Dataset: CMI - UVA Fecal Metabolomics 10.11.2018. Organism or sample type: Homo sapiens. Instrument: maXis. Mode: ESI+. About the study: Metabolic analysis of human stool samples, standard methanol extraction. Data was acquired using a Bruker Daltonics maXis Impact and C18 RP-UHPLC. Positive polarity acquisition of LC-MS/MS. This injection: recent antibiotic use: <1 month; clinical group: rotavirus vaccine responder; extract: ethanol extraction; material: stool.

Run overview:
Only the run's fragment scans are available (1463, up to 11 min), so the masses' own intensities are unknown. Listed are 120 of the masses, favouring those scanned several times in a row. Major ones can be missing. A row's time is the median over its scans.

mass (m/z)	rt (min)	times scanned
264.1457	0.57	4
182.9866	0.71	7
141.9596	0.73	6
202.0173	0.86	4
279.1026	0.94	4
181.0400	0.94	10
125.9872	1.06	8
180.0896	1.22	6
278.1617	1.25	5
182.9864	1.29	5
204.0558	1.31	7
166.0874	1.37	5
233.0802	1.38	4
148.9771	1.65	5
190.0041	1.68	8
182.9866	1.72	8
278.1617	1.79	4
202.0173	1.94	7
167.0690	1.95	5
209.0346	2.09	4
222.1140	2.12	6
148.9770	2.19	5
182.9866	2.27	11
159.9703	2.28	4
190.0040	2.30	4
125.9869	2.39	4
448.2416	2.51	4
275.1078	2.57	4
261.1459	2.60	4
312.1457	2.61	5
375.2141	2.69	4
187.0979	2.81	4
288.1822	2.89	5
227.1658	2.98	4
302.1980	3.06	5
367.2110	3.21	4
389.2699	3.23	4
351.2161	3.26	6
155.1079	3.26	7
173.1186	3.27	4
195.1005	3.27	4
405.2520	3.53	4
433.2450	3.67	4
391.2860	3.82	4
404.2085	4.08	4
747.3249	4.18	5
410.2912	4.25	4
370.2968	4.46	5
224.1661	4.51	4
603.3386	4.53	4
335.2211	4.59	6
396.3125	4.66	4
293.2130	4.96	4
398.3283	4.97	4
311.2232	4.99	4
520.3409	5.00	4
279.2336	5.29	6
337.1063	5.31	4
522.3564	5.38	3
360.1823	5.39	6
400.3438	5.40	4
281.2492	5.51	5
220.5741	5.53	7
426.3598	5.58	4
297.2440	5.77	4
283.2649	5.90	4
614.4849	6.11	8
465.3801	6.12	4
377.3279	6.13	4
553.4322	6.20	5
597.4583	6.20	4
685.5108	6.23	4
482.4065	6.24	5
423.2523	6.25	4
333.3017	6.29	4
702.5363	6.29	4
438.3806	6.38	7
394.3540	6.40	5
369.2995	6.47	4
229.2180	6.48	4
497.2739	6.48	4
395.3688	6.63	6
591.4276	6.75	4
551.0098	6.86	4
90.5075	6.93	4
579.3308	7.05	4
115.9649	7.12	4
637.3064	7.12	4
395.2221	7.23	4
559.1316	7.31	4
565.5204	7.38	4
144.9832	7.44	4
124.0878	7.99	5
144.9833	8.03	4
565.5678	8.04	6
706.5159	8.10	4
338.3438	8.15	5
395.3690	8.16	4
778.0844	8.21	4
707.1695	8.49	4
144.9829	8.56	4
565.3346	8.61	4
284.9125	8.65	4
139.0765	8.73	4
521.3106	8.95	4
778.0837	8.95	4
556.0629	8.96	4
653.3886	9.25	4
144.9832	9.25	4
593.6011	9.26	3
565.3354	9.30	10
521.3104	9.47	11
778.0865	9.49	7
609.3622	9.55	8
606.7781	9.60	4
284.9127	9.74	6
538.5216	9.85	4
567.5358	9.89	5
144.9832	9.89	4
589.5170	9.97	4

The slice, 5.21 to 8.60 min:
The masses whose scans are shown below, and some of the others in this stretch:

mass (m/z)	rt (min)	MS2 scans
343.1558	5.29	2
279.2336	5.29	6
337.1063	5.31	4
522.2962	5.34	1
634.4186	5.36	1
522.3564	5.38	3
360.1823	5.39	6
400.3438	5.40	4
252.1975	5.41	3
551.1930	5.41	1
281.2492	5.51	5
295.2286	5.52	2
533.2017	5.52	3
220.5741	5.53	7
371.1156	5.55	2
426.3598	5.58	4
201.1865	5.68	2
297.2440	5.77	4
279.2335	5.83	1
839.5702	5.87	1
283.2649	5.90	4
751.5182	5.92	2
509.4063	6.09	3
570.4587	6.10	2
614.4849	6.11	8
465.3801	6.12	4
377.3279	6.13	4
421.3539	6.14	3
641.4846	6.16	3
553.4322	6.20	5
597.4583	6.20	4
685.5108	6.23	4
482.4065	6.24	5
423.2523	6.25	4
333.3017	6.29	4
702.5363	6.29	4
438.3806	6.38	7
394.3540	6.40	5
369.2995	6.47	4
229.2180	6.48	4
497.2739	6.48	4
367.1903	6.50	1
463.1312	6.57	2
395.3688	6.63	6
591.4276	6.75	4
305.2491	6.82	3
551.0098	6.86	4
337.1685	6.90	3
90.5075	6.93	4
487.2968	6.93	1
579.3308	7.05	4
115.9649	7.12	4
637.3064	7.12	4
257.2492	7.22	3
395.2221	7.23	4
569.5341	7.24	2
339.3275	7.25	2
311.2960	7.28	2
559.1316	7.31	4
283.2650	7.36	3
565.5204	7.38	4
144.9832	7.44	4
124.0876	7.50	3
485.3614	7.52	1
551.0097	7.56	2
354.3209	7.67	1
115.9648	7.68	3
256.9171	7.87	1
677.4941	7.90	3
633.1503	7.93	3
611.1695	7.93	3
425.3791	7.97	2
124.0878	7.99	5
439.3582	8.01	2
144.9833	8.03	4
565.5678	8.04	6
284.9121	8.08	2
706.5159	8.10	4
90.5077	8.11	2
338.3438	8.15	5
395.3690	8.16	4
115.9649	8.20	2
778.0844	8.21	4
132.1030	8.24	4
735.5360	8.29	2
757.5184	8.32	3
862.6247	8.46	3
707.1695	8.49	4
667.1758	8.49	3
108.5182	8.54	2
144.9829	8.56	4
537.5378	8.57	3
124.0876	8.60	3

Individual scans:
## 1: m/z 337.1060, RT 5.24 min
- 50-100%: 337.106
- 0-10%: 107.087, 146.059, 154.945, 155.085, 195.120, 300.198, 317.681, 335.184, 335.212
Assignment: Composition C18H18NaO5+; not identified further. This ion alone may not settle the call.

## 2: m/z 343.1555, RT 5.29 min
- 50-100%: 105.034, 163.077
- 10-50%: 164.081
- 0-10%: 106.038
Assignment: Likely Di(propylene glycol) dibenzoate, CC(COCC(C)OC(=O)c1ccccc1)OC(=O)c1ccccc1 or a close isomer (C20H22O5, [M+H]+).
Peaks: m/z 163.077 C10H11O2+ | m/z 105.034 C7H5O+
Ranked candidates for C20H22O5 [M+H]+: Di(propylene glycol) dibenzoate, CC(COCC(C)OC(=O)c1ccccc1)OC(=O)c1ccccc1, p=31% | 2-(2-benzoyloxypropoxy)propyl benzoate, CC(COC(=O)c1ccccc1)OCC(C)OC(=O)c1ccccc1, p=11% | 3-(3-benzoyloxypropoxy)propyl benzoate, O=C(OCCCOCCCOC(=O)c1ccccc1)c1ccccc1, p=10% | 2-(1-benzoyloxypropan-2-yloxy)propyl benzoate, CC(COC(=O)c1ccccc1)OC(C)COC(=O)c1ccccc1, p=9% | none of these, p=39%

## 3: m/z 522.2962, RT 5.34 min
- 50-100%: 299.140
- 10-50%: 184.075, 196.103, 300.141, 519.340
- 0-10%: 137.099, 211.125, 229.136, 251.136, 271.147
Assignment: No annotation.

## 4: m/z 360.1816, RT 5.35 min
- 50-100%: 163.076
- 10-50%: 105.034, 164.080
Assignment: Likely Di(propylene glycol) dibenzoate, CC(COCC(C)OC(=O)c1ccccc1)OC(=O)c1ccccc1 or a close isomer (C20H22O5, [M+NH4]+). Likely class: Benzene and substituted derivatives.
Peaks: m/z 163.076 C10H11O2+ | m/z 105.034 C7H5O+
Ranked candidates for C20H22O5 [M+NH4]+: Di(propylene glycol) dibenzoate, CC(COCC(C)OC(=O)c1ccccc1)OC(=O)c1ccccc1, p=31% | 2-(2-benzoyloxypropoxy)propyl benzoate, CC(COC(=O)c1ccccc1)OCC(C)OC(=O)c1ccccc1, p=14% | 2-(1-benzoyloxypropan-2-yloxy)propyl benzoate, CC(COC(=O)c1ccccc1)OC(C)COC(=O)c1ccccc1, p=6% | 3-(3-benzoyloxypropoxy)propyl benzoate, O=C(OCCCOCCCOC(=O)c1ccccc1)c1ccccc1, p=4% | none of these, p=45%

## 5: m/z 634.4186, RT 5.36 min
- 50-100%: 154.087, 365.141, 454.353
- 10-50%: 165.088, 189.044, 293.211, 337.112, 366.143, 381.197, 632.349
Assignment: Precursor loses C6H12O6 to 454.353.

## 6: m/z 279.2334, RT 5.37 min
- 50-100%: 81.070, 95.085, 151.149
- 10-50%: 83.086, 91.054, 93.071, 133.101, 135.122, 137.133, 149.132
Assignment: Composition C18H31O2+; not identified further.

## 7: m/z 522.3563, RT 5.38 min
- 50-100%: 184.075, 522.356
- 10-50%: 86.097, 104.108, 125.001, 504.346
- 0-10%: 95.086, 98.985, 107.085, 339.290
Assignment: LPC 18:1, C26H52NO7P, [M+H]+; lysophosphatidylcholine by its class-specific fragments.
Peaks: m/z 522.356 C26H53NO7P+ (precursor) | m/z 504.346 C26H51NO6P+ | m/z 339.290 C21H39O3+ | m/z 184.075 C5H15NO4P+ | m/z 125.001 C2H6O4P+ | m/z 107.085 C8H11+ | m/z 104.108 C5H14NO+ | m/z 98.985 H4O4P+ | m/z 95.086 C7H11+ | m/z 86.097 C5H12N+

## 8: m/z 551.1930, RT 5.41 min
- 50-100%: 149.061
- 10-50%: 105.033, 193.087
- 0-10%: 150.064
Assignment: Best ion formula, uncertain: C30H31O10+. A better scan would help confirm this.
Peaks: m/z 193.087 C11H13O3+ | m/z 149.061 C9H9O2+

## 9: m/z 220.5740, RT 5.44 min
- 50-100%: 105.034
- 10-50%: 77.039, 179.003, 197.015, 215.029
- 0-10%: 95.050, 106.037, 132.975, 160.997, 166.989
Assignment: Unknown.

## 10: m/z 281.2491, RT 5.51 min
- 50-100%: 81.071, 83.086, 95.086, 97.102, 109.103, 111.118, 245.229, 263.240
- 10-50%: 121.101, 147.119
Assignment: Likely formula C18H32O2 ([M+H]+, ion C18H33O2+).
Peaks: m/z 263.240 C18H31O+ | m/z 245.229 C18H29+ | m/z 121.101 C9H13+ | m/z 111.118 C8H15+ | m/z 109.103 C8H13+ | m/z 97.102 C7H13+ | m/z 95.086 C7H11+ | m/z 83.086 C6H11+ | m/z 81.071 C6H9+

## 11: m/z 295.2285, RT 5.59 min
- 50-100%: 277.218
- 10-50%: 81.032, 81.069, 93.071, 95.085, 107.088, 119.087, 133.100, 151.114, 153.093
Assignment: Composition C18H31O3+; not identified further. A better scan would help confirm this.

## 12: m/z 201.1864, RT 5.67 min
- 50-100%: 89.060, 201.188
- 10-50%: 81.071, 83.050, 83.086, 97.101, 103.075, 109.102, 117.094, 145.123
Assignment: Precursor loses C4H8 to 145.123. Formula candidates: C12H25O2+, score 0.87. Top candidate: [M+H]+ of C12H24O2. Under C12H25O2+: fragments: 145.123 C8H17O2+, 109.102 C8H13+, 103.075 C5H11O2+, 97.101 C7H13+, 83.086 C6H11+, 83.050 C5H7O+, 81.071 C6H9+.

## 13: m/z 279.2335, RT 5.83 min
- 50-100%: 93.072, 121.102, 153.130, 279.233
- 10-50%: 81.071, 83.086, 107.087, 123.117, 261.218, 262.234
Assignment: Composition C18H31O2+; not identified further. Much of the strong signal is not assigned to this ion.

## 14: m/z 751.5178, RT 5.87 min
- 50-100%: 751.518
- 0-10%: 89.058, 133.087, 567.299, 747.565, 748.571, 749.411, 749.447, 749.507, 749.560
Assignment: Best ion formula, uncertain: C37H76NaO13+. This ion alone may not settle the call.

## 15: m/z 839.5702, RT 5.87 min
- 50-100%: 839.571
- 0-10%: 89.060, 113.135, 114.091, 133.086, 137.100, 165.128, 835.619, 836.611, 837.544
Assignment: Best ion formula, uncertain: C41H84NaO15+. This ion alone may not settle the call.

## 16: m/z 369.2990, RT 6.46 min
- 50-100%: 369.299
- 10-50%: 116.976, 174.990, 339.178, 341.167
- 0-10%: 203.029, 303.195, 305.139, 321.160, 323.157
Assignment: No annotation.

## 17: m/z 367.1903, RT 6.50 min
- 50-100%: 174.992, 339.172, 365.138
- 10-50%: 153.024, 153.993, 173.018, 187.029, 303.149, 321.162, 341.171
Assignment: No confident match or formula.

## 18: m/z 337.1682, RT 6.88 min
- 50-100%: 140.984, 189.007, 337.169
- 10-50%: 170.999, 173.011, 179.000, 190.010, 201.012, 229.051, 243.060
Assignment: Likely metal adduct ion. A better scan would help confirm this.

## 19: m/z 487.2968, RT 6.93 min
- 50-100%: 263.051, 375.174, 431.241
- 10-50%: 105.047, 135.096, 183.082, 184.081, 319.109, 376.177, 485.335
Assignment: Best ion formula, uncertain: C29H44O4P+. A better scan would help confirm this.

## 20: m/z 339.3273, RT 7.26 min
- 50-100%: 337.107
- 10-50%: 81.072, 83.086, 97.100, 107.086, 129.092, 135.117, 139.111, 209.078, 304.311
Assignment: Best ion formula, uncertain: C22H43O2+. Much of the strong signal is not assigned to this ion.

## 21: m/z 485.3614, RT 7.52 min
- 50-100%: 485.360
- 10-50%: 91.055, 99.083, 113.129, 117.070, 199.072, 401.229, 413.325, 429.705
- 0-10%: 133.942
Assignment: Best ion formula, uncertain: C29H50NaO4+. This ion alone may not settle the call.

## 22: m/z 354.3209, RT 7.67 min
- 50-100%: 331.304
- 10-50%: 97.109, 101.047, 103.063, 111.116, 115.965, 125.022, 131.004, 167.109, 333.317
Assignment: No annotation.

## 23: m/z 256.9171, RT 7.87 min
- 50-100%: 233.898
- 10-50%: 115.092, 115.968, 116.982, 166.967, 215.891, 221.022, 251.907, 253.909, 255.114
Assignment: Unknown.

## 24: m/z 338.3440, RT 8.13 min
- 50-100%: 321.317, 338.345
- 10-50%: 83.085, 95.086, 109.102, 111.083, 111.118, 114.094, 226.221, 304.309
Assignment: A weak lead: FA 22:1 amide, C22H43NO, [M+H]+.

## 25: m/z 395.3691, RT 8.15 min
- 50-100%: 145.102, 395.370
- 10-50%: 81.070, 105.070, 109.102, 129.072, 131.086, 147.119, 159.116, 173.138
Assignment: Best ion formula, uncertain: C29H47+. Likely class: Steroids and steroid derivatives.
Peaks: m/z 395.370 C29H47+ (precursor) | m/z 147.119 C11H15+ | m/z 145.102 C11H13+ | m/z 131.086 C10H11+ | m/z 109.102 C8H13+ | m/z 105.070 C8H9+ | m/z 81.070 C6H9+
Ranked candidates: Ikshusterol, CCC(CCC(C)C1CCC2C3C(O)C=C4CC(O)CCC4(C)C3CCC12C)C(C)C as [M+H-2H2O]+, p=14% | CC=C(CCC(C)C1CCC2C3CC=C4C=CCCC4(C)C3CCC12C)C(C)C as [M+H]+, p=14% | CCC(C=CC(C)C1CCC2C3C=CC45CC4CCC5(C)C3CCC12C)C(C)C as [M+H]+, p=11% | CCC(C=CC(C)C1CCC2C3CC=C4C=CCCC4(C)C3CCC12C)C(C)C as [M+H]+, p=10% | none of these, p=51%

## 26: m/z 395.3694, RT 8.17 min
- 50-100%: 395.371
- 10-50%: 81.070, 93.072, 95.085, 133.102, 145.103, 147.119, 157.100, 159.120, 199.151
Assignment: Composition C29H47+; not identified further. A better scan would help confirm this.

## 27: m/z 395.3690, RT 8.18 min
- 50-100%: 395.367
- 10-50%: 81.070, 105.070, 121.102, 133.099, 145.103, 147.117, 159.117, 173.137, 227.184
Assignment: Composition C29H47+; not identified further.

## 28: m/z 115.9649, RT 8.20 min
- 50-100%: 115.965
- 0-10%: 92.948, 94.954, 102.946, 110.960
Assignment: Likely inorganic or metal-containing ion. A better scan would help confirm this.

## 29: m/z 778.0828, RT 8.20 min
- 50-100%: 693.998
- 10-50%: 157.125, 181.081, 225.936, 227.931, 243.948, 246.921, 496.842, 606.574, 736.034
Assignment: Precursor loses C3H6 to 736.034.

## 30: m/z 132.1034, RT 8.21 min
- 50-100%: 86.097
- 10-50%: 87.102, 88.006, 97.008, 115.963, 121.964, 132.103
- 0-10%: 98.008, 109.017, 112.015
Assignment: [M+H]+ of C6H13NO2; a weak lead is Leucine, CC(C)CC(N)C(=O)O or something close to it. A better scan would help confirm this.
Peaks: m/z 132.103 C6H14NO2+ (precursor) | m/z 86.097 C5H12N+

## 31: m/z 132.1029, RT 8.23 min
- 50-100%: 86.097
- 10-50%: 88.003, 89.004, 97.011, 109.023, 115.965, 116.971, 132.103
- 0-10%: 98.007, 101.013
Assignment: Composition C6H14NO2+; not identified further. A better scan would help confirm this. Much of the strong signal is not assigned to this ion.

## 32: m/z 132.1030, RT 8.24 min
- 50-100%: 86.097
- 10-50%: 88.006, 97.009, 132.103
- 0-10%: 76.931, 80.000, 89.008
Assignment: [M+H]+ of C6H13NO2; a weak lead is Leucine, CC(C)CC(N)C(=O)O or something close to it.
Peaks: m/z 132.103 C6H14NO2+ (precursor) | m/z 86.097 C5H12N+

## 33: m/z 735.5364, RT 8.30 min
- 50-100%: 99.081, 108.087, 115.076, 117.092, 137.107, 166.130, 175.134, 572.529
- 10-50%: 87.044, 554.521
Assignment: Small ions: 117.092 C6H13O2+, 87.044 C4H7O2+.

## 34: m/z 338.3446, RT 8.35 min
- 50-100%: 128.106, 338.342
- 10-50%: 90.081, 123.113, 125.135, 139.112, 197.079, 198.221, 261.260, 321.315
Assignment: Best ion formula, uncertain: C22H44NO+. A better scan would help confirm this.

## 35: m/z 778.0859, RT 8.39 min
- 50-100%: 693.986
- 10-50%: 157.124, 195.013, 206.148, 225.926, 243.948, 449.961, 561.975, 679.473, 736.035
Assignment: Small ions: 157.124 C9H17O2+.

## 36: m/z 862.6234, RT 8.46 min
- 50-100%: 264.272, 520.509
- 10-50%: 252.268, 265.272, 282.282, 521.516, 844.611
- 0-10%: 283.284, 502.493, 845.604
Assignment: Composition C46H88NO13+; not identified further. A better scan would help confirm this.

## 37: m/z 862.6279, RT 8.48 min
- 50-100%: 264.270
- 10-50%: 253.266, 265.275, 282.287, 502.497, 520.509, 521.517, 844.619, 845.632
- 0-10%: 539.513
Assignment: Likely the lipid Hex2Cer 34:1;O2 (C46H87NO13, [M+H]+).
Peaks: m/z 845.632 C46H87NO12+• | m/z 844.619 C46H86NO12+ | m/z 520.509 C34H66NO2+ | m/z 264.270 C18H34N+

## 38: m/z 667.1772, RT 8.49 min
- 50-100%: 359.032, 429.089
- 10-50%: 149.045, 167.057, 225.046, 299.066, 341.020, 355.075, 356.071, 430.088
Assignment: Likely siloxane background ion.

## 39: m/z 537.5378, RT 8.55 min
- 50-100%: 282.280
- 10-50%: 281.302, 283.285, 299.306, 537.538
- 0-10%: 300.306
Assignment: [M+H]+ of C34H68N2O2; a weak lead is N-[2-(hexadecanoylamino)ethyl]hexadecanamide, CCCCCCCCCCCCCCCC(=O)NCCNC(=O)CCCCCCCCCCCCCCC or something close to it.
Peaks: m/z 537.538 C34H69N2O2+ (precursor) | m/z 299.306 C18H39N2O+ | m/z 282.280 C18H36NO+

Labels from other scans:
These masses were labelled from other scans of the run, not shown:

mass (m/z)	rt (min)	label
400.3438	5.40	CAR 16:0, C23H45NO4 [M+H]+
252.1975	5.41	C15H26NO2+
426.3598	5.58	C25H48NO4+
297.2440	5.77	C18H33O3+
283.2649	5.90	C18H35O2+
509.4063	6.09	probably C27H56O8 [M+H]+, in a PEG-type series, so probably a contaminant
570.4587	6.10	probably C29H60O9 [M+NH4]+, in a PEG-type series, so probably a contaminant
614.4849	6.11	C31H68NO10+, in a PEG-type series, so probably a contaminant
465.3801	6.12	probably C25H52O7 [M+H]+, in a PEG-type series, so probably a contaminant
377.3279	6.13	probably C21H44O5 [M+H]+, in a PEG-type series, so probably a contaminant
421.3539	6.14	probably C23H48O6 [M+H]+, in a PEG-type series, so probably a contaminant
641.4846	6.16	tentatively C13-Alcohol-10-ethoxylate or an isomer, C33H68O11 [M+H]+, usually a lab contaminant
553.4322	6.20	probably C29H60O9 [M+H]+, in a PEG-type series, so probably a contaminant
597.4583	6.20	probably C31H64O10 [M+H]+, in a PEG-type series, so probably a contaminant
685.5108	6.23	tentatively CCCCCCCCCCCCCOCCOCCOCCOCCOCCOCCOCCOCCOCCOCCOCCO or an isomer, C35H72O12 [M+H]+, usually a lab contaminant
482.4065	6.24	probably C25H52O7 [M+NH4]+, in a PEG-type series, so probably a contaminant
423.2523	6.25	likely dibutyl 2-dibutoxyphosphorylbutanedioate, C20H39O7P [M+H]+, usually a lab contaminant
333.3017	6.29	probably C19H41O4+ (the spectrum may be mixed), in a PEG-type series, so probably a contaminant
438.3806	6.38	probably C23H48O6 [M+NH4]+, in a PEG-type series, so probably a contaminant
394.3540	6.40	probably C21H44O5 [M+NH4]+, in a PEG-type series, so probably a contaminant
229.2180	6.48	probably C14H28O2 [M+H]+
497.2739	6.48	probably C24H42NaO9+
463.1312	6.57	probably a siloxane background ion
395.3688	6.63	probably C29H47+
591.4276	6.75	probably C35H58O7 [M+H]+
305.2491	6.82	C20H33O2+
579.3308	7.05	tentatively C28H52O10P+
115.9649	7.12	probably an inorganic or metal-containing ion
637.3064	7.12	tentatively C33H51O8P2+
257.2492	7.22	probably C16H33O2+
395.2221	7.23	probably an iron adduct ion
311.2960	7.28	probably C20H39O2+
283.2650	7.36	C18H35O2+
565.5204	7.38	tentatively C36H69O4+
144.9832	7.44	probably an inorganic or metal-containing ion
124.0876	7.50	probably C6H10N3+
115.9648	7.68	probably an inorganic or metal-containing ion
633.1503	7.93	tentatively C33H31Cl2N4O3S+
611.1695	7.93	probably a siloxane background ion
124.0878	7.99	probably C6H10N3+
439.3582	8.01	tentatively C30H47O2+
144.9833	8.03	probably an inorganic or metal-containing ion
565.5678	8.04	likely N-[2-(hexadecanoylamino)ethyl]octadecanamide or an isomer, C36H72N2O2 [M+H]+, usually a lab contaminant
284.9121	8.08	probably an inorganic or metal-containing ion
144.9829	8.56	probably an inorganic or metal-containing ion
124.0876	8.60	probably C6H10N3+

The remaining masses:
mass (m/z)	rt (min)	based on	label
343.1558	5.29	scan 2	likely Di(propylene glycol) dibenzoate or an isomer, C20H22O5 [M+H]+, usually a lab contaminant
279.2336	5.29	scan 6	probably C18H31O2+
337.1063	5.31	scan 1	probably C18H18NaO5+
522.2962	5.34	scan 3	unassigned
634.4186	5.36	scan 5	unassigned
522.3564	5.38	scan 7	LPC 18:1, C26H52NO7P [M+H]+
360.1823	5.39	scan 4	likely Di(propylene glycol) dibenzoate or an isomer, C20H22O5 [M+NH4]+, usually a lab contaminant
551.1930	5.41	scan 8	tentatively C30H31O10+
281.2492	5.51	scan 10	probably C18H32O2 [M+H]+
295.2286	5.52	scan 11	probably C18H31O3+
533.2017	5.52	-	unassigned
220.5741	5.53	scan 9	unassigned
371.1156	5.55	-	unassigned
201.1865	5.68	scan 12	unassigned
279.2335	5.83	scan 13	probably C18H31O2+ (the spectrum may be mixed)
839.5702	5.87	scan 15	tentatively C41H84NaO15+
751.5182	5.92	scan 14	tentatively C37H76NaO13+
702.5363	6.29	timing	probably [M+NH4]+ of the molecule that gives 685.5108 (C35H72O12), usually a lab contaminant
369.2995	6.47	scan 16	unassigned
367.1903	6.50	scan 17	unassigned
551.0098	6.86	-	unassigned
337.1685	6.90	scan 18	probably a metal adduct ion
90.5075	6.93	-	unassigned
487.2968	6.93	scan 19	tentatively C29H44O4P+
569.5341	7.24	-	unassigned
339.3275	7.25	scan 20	tentatively C22H43O2+ (the spectrum may be mixed)
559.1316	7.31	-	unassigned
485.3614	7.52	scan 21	tentatively C29H50NaO4+
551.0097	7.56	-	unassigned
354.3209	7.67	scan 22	unassigned
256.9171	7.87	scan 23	unassigned
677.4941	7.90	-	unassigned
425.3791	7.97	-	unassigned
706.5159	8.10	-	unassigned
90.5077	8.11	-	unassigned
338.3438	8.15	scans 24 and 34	tentatively FA 22:1 amide, C22H43NO [M+H]+, usually a lab contaminant
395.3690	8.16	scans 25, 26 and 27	tentatively C29H47+
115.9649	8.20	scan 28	probably an inorganic or metal-containing ion
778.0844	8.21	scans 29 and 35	unassigned
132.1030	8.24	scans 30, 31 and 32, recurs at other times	tentatively Leucine or an isomer, C6H13NO2 [M+H]+ (perhaps background, or a peak's tail)
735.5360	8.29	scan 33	unassigned
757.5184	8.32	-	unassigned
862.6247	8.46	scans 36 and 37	likely Hex2Cer 34:1;O2, C46H87NO13 [M+H]+
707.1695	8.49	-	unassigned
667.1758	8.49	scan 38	probably a siloxane background ion
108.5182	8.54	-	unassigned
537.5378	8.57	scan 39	tentatively N-[2-(hexadecanoylamino)ethyl]hexadecanamide or an isomer, C34H68N2O2 [M+H]+, usually a lab contaminant

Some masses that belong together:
- At 6.23 min, 2 masses probably come from one molecule, tentatively CCCCCCCCCCCCCOCCOCCOCCOCCOCCOCCOCCOCCOCCOCCOCCO or an isomer (C35H72O12), usually a lab contaminant: 685.5108 [M+H]+ and 702.5363 [M+NH4]+.